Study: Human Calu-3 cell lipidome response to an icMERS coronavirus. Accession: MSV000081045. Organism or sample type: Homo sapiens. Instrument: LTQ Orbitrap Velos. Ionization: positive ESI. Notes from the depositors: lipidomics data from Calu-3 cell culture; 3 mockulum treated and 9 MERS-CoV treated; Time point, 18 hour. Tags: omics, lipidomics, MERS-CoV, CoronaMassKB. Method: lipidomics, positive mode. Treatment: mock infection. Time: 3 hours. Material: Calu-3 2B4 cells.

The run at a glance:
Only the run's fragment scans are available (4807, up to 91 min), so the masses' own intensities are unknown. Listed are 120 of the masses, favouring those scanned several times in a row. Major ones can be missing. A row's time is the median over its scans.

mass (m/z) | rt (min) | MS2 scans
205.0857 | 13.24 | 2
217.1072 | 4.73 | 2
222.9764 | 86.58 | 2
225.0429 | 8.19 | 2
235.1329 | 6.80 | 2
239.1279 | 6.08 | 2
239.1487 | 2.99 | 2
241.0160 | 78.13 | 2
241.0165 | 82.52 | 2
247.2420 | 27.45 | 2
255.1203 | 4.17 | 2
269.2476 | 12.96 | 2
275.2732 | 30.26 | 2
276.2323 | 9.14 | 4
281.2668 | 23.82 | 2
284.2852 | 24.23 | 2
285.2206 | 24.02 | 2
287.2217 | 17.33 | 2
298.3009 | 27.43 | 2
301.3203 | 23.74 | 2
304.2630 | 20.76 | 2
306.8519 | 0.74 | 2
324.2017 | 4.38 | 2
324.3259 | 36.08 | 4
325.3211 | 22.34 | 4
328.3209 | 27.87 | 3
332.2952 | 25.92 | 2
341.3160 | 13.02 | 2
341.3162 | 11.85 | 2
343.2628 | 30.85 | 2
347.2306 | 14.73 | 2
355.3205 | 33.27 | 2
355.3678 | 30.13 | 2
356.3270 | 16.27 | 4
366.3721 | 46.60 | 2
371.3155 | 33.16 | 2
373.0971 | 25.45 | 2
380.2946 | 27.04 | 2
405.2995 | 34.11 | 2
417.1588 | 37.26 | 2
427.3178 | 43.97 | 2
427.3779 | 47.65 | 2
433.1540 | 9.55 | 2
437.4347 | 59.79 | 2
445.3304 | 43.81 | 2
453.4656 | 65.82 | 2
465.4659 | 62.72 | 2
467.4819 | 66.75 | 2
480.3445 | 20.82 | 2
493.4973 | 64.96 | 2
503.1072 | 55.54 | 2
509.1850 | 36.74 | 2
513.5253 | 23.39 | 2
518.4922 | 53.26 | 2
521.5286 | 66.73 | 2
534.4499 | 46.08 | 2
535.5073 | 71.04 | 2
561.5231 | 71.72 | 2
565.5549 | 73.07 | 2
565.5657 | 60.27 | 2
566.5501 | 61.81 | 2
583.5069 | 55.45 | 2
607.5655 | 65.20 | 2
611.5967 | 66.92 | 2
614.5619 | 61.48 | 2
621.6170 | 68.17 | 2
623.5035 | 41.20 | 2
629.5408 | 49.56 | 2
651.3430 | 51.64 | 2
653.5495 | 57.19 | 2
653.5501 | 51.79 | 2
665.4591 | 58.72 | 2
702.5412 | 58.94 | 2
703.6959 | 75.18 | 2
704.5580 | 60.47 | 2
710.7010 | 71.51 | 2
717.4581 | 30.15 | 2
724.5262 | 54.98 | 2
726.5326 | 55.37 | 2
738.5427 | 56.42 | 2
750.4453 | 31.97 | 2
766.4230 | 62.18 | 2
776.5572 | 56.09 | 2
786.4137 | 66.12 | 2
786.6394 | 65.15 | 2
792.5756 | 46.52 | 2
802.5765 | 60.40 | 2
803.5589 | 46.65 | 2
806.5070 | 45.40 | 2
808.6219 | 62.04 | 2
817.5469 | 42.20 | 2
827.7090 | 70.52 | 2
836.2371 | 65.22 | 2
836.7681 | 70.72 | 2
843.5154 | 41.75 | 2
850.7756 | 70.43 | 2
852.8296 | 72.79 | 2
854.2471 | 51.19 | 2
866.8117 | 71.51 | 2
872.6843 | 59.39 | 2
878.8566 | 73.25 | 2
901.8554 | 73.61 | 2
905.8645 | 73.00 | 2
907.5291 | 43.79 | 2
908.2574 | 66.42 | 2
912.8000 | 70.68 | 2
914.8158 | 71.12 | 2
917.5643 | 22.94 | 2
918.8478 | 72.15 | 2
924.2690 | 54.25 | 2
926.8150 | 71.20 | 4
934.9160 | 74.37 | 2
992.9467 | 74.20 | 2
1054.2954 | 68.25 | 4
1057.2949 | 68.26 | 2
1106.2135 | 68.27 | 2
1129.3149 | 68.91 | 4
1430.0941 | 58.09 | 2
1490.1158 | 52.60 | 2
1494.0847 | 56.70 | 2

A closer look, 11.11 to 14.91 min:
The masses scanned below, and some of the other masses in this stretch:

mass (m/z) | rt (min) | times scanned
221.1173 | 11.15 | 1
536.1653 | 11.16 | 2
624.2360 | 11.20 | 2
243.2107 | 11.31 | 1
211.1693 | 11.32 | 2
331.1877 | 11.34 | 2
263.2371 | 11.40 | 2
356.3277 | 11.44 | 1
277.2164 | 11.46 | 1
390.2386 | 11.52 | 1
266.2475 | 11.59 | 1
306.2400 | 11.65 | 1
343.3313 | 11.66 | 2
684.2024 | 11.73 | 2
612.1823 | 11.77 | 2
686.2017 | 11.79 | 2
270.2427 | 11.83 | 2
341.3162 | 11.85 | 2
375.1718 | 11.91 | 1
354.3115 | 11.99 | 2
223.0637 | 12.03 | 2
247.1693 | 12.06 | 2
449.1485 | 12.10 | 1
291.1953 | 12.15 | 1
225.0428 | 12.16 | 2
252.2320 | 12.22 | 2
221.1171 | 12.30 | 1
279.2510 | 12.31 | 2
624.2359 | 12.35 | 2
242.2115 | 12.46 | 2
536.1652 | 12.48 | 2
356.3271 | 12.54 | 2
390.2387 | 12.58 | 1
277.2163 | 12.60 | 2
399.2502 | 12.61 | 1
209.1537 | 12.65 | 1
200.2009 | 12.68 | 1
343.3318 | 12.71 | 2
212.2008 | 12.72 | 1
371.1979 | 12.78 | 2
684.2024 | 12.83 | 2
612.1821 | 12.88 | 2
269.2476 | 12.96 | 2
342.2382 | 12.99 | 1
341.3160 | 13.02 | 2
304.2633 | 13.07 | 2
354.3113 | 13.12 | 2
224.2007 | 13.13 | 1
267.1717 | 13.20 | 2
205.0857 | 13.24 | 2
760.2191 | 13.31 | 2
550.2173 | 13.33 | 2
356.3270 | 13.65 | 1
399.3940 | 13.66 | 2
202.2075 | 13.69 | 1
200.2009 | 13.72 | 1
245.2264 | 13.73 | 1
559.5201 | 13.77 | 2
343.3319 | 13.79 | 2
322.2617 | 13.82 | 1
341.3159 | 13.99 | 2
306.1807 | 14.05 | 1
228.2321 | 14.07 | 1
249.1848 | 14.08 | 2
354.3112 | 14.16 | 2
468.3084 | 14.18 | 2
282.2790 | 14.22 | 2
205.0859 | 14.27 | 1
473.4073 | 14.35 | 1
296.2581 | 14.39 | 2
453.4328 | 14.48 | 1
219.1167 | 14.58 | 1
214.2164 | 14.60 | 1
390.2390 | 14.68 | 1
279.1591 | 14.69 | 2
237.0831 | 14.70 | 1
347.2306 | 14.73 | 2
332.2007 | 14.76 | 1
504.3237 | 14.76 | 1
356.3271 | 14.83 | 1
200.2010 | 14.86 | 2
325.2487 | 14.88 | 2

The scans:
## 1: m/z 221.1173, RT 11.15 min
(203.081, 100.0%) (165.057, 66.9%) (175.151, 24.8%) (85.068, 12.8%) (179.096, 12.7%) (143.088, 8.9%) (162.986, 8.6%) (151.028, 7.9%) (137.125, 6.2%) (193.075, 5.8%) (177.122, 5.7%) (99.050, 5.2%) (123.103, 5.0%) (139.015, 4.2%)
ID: The ion is C13H17O3+. This scan alone may not settle the call. Much of the strong signal is not assigned to this ion.

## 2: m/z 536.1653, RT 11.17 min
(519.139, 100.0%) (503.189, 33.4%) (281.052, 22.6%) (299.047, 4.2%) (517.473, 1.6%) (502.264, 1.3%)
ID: Likely siloxane background ion. This scan alone may not settle the call.

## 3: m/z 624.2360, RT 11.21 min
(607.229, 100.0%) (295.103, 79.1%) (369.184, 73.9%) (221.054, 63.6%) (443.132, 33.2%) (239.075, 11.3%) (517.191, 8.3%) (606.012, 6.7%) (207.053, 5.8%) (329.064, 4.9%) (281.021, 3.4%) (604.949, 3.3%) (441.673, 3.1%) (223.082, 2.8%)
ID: Likely siloxane background ion. This scan alone may not settle the call.

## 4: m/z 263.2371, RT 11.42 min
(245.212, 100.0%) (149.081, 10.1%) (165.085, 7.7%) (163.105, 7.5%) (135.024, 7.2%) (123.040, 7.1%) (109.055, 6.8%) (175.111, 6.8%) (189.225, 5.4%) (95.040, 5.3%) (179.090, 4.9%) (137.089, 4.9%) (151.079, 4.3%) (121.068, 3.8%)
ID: The ion is C18H31O+. This scan alone may not settle the call. Much of the strong signal is not assigned to this ion.

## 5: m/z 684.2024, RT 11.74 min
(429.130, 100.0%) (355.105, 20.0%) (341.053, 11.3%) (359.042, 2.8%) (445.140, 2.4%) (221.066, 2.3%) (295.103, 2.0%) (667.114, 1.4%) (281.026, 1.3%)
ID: Likely siloxane background ion. This scan alone may not settle the call.

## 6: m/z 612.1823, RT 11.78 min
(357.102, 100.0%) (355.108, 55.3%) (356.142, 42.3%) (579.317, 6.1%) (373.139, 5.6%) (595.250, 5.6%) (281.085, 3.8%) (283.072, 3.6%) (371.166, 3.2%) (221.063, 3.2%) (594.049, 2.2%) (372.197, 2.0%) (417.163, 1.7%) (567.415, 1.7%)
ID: Likely siloxane background ion. This scan alone may not settle the call.

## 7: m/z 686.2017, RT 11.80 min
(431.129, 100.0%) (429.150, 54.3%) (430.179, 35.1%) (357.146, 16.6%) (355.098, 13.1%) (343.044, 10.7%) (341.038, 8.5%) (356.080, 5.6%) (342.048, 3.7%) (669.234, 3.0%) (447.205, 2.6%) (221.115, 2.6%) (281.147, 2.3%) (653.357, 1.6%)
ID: Likely siloxane background ion. This scan alone may not settle the call.

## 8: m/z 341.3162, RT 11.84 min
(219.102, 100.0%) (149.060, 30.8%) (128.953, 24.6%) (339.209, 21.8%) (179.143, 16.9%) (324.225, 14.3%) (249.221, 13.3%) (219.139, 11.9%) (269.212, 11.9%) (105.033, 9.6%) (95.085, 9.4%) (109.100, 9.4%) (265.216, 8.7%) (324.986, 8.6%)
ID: Best ion formula, uncertain: C20H41N2O2+. This scan alone may not settle the call.

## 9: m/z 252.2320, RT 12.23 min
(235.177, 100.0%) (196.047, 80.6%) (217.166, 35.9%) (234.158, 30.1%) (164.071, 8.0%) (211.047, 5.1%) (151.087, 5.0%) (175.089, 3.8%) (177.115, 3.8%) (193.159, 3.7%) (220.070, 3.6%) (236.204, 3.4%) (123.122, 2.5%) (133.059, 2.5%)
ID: The ion is C16H30NO+. Another ion of the same compound would help confirm this. Much of the strong signal is not assigned to this ion.

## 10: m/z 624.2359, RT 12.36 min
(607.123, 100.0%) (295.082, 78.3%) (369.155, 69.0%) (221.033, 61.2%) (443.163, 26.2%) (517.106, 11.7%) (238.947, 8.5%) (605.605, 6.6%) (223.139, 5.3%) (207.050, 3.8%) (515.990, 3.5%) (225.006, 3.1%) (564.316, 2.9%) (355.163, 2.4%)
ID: Likely siloxane background ion. This scan alone may not settle the call.

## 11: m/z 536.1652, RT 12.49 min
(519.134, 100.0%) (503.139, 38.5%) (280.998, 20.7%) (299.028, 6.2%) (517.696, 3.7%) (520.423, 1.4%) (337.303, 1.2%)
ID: Likely siloxane background ion. This scan alone may not settle the call.

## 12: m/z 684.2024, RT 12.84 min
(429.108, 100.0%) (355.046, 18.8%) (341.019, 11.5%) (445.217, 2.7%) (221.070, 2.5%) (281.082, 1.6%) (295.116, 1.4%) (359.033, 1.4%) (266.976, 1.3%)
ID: Likely siloxane background ion. This scan alone may not settle the call.

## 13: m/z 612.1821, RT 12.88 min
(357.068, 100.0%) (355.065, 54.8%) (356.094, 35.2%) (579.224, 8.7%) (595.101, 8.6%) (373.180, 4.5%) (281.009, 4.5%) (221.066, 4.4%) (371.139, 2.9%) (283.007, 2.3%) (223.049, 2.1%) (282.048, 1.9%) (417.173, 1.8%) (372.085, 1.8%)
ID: Likely siloxane background ion. This scan alone may not settle the call.

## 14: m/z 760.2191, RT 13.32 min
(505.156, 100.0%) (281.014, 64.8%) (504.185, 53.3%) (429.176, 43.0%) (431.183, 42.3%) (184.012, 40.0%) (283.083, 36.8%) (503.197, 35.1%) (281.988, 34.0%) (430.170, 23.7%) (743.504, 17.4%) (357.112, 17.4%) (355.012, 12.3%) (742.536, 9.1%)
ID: Likely siloxane background ion. This scan alone may not settle the call.

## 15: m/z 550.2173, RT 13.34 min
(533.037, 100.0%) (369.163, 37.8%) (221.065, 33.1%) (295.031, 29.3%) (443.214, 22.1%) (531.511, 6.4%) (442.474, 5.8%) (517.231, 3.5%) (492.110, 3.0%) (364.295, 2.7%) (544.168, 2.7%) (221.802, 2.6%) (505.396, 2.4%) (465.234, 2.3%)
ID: Likely siloxane background ion. This scan alone may not settle the call.

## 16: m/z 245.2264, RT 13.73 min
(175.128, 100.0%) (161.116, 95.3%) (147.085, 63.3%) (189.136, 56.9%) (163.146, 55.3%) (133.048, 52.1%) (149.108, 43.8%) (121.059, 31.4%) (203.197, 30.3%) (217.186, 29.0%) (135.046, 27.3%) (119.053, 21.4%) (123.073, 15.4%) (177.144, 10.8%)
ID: The ion is C18H29+. This scan alone may not settle the call. Much of the strong signal is not assigned to this ion.

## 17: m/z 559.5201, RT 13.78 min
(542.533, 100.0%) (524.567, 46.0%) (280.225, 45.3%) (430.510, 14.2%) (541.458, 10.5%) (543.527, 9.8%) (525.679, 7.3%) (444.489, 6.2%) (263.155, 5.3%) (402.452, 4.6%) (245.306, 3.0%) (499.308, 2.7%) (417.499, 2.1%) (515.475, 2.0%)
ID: Best ion formula, uncertain: C36H67N2O2+. This scan alone may not settle the call. Much of the strong signal is not assigned to this ion.

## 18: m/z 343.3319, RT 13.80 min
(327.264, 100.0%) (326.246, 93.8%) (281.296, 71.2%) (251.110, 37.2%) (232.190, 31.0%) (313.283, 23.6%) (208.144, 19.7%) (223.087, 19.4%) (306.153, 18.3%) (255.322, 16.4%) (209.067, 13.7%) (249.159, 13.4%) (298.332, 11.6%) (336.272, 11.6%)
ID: Best ion formula, uncertain: C20H43N2O2+. This scan alone may not settle the call. Much of the strong signal is not assigned to this ion.

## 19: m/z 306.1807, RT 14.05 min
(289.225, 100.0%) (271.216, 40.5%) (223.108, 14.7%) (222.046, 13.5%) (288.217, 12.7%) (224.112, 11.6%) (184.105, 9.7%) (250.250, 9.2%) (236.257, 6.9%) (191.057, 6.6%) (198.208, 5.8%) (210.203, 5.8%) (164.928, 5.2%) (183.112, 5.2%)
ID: Best ion formula, uncertain: C16H24N3O3+. This scan alone may not settle the call.

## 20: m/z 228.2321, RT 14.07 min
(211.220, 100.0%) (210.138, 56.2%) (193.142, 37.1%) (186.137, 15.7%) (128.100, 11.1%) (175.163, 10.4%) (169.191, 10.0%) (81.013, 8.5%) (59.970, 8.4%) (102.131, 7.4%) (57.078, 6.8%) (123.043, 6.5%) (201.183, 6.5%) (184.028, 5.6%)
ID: Best ion formula, uncertain: C14H30NO+. Much of the strong signal is not assigned to this ion.

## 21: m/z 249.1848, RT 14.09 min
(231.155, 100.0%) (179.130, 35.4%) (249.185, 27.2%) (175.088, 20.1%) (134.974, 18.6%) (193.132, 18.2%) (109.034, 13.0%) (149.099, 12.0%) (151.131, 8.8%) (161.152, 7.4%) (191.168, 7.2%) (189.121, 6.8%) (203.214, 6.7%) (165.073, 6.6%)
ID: The ion is C16H25O2+. This scan alone may not settle the call. Much of the strong signal is not assigned to this ion.

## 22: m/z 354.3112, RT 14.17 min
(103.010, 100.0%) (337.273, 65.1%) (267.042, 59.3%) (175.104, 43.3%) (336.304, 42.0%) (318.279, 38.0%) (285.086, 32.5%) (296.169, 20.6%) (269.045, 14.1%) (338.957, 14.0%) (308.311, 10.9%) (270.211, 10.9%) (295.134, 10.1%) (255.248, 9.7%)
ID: Likely siloxane background ion. This scan alone may not settle the call.

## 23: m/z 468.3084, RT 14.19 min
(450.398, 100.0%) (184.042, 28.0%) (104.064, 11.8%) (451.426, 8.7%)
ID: Best ion formula, uncertain: C22H47NO7P+. This scan alone may not settle the call. Much of the strong signal is not assigned to this ion.

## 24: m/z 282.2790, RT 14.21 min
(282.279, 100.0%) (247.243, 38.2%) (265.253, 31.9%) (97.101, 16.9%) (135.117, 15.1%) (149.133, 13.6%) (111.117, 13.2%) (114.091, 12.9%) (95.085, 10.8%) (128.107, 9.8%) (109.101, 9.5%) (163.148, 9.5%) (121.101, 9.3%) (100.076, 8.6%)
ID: Tentatively the lipid FA 18:1 amide (C18H35NO, [M+H]+).
Assigned peaks:
282.279 C18H36NO+ precursor
265.253 C18H33O+ loss of NH3
247.243 C18H31+ loss of H2O + NH3
149.133 C11H17+
135.117 C10H15+
128.107 C7H14NO+
121.101 C9H13+
114.091 C6H12NO+
111.117 C8H15+
109.101 C8H13+
100.076 C5H10NO+
97.101 C7H13+
95.085 C7H11+

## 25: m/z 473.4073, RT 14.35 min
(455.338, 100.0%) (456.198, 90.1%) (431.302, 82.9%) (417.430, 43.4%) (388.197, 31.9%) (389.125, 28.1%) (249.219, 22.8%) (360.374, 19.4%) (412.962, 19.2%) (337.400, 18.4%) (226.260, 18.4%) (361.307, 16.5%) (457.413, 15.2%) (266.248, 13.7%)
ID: Best ion formula, uncertain: C28H54N2NaO2+. Another ion of the same compound would help confirm this. Much of the strong signal is not assigned to this ion.

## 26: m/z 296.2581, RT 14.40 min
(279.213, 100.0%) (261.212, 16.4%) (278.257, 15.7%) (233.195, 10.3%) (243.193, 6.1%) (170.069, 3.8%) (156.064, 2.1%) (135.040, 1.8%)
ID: The ion is C18H34NO2+. This scan alone may not settle the call. Much of the strong signal is not assigned to this ion.

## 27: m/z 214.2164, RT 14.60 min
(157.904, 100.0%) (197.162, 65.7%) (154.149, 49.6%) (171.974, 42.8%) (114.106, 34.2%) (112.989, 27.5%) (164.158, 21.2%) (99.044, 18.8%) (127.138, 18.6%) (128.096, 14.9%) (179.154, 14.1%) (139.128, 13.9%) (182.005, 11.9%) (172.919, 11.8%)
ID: No confident formula. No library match.

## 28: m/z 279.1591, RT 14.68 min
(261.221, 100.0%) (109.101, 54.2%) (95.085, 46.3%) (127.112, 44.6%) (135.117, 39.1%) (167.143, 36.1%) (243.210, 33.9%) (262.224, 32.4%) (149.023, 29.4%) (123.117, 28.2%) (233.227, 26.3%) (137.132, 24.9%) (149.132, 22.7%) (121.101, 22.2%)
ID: Likely formula C16H22O4 ([M+H]+, ion C16H23O4+).
Assigned peaks:
167.143 C11H19O+
149.132 C11H17+
149.023 C8H5O3+
137.132 C10H17+
135.117 C10H15+
127.112 C8H15O+
123.117 C9H15+
121.101 C9H13+
109.101 C8H13+
95.085 C7H11+
Structure candidates for C16H22O4 [M+H]+, most likely first:
Dibutyl phthalate, CCCCOC(=O)c1ccccc1C(=O)OCCCC (0.08)
Diisobutyl phthalate, CC(C)COC(=O)c1ccccc1C(=O)OCC(C)C (0.04)
none of these (0.88)

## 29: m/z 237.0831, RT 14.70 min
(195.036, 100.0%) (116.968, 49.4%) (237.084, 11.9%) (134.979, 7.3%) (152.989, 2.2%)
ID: Likely inorganic or metal-containing ion.

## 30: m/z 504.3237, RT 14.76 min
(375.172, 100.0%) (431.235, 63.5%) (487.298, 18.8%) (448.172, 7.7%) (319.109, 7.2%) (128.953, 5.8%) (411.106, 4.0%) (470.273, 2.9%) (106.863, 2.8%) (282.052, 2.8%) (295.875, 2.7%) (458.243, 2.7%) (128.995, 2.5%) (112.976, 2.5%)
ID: Best ion formula, uncertain: C29H47NO4P+.
Assigned peaks:
487.298 C29H44O4P+ loss of NH3
431.235 C25H36O4P+ loss of C4H11N
375.172 C21H28O4P+
319.109 C17H20O4P+
Structure candidates for C29H43O4P [M+NH4]+, most likely first:
CC(C)(C)c1cc2c(c(C(C)(C)C)c1)OP(=O)(O)Oc1c(cc(C(C)(C)C)cc1C(C)(C)C)C2 (0.47)
none of these (0.53)

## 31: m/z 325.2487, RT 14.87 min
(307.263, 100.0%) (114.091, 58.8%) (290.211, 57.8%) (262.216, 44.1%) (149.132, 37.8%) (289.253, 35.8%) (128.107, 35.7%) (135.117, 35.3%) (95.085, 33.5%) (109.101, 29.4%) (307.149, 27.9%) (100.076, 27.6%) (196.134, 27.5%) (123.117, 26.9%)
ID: Best ion formula, uncertain: C18H33N2O3+. This scan alone may not settle the call.
Assigned peaks:
290.211 C18H28NO2+ loss of H2O + NH3
262.216 C17H28NO+ loss of CH5NO2
196.134 C11H18NO2+
149.132 C11H17+
135.117 C10H15+
128.107 C7H14NO+
123.117 C9H15+
114.091 C6H12NO+
109.101 C8H13+
100.076 C5H10NO+
95.085 C7H11+

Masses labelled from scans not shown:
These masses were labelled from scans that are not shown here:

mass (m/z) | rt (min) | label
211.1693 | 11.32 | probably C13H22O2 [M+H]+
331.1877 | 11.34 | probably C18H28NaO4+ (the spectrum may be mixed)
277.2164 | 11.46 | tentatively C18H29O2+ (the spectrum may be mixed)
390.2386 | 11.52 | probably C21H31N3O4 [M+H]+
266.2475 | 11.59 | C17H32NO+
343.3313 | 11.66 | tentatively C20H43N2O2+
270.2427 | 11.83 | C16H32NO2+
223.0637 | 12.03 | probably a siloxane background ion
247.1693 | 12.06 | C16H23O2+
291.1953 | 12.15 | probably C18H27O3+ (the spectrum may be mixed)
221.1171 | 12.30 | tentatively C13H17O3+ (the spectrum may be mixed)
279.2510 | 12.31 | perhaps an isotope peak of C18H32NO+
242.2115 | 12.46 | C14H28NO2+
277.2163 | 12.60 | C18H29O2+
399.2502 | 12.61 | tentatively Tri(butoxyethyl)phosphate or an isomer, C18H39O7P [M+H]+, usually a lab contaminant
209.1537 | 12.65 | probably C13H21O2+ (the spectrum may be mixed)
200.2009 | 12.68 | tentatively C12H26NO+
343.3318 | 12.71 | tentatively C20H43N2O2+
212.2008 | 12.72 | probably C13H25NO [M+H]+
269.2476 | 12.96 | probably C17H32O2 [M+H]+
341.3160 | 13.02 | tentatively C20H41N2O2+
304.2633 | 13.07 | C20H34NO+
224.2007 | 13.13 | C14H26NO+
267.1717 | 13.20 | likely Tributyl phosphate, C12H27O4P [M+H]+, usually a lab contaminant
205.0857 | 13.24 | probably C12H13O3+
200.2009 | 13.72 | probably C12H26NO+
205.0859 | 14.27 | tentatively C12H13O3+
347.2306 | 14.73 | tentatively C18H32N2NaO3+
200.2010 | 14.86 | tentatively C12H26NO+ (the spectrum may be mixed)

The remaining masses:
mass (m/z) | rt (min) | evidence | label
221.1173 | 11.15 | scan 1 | probably C13H17O3+ (the spectrum may be mixed)
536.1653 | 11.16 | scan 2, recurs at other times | probably a siloxane background ion (perhaps background, or a peak's tail)
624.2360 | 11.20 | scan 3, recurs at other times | probably a siloxane background ion (perhaps background, or a peak's tail)
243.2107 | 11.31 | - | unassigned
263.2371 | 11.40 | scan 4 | probably C18H31O+ (the spectrum may be mixed)
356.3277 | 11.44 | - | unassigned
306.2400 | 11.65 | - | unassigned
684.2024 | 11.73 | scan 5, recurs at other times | probably a siloxane background ion (perhaps background, or a peak's tail)
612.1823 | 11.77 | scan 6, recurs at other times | probably a siloxane background ion (perhaps background, or a peak's tail)
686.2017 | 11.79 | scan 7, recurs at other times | probably a siloxane background ion (perhaps background, or a peak's tail)
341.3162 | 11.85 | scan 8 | tentatively C20H41N2O2+
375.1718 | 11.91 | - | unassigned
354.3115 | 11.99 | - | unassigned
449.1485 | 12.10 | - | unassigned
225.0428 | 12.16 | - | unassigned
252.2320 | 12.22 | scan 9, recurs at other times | probably C16H30NO+ (the spectrum may be mixed) (perhaps background, or a peak's tail)
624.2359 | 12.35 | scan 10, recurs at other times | probably a siloxane background ion (perhaps background, or a peak's tail)
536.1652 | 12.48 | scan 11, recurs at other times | probably a siloxane background ion (perhaps background, or a peak's tail)
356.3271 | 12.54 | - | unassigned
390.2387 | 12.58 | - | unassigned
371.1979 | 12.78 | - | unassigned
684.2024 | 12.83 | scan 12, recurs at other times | probably a siloxane background ion (perhaps background, or a peak's tail)
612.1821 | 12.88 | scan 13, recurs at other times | probably a siloxane background ion (perhaps background, or a peak's tail)
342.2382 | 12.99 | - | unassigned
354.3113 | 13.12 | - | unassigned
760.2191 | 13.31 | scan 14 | probably a siloxane background ion
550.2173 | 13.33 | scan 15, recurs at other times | probably a siloxane background ion (perhaps background, or a peak's tail)
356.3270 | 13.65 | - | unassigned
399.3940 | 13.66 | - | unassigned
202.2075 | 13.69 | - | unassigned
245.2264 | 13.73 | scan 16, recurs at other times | probably C18H29+ (the spectrum may be mixed) (perhaps background, or a peak's tail)
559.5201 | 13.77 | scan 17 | tentatively C36H67N2O2+ (the spectrum may be mixed)
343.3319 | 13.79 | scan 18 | tentatively C20H43N2O2+ (the spectrum may be mixed)
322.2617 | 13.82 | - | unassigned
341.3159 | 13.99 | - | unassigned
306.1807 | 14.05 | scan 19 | tentatively C16H24N3O3+
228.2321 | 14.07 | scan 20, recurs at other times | tentatively C14H30NO+ (the spectrum may be mixed) (perhaps background, or a peak's tail)
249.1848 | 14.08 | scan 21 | probably C16H25O2+ (the spectrum may be mixed)
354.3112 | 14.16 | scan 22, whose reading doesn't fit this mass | unassigned
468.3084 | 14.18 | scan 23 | tentatively C22H47NO7P+ (the spectrum may be mixed)
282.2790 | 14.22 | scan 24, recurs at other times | tentatively FA 18:1 amide, C18H35NO [M+H]+, usually a lab contaminant (perhaps background, or a peak's tail)
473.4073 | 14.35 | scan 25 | tentatively C28H54N2NaO2+ (the spectrum may be mixed)
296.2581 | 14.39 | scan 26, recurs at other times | probably C18H34NO2+ (the spectrum may be mixed) (perhaps background, or a peak's tail)
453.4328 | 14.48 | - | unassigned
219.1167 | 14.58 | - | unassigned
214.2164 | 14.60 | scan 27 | unassigned
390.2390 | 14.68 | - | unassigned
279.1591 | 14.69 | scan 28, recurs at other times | probably C16H22O4 [M+H]+ (perhaps background, or a peak's tail)
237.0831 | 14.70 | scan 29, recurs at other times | probably an inorganic or metal-containing ion (perhaps background, or a peak's tail)
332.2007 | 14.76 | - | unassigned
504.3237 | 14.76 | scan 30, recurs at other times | tentatively C29H47NO4P+ (perhaps background, or a peak's tail)
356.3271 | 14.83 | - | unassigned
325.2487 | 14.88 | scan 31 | tentatively C18H33N2O3+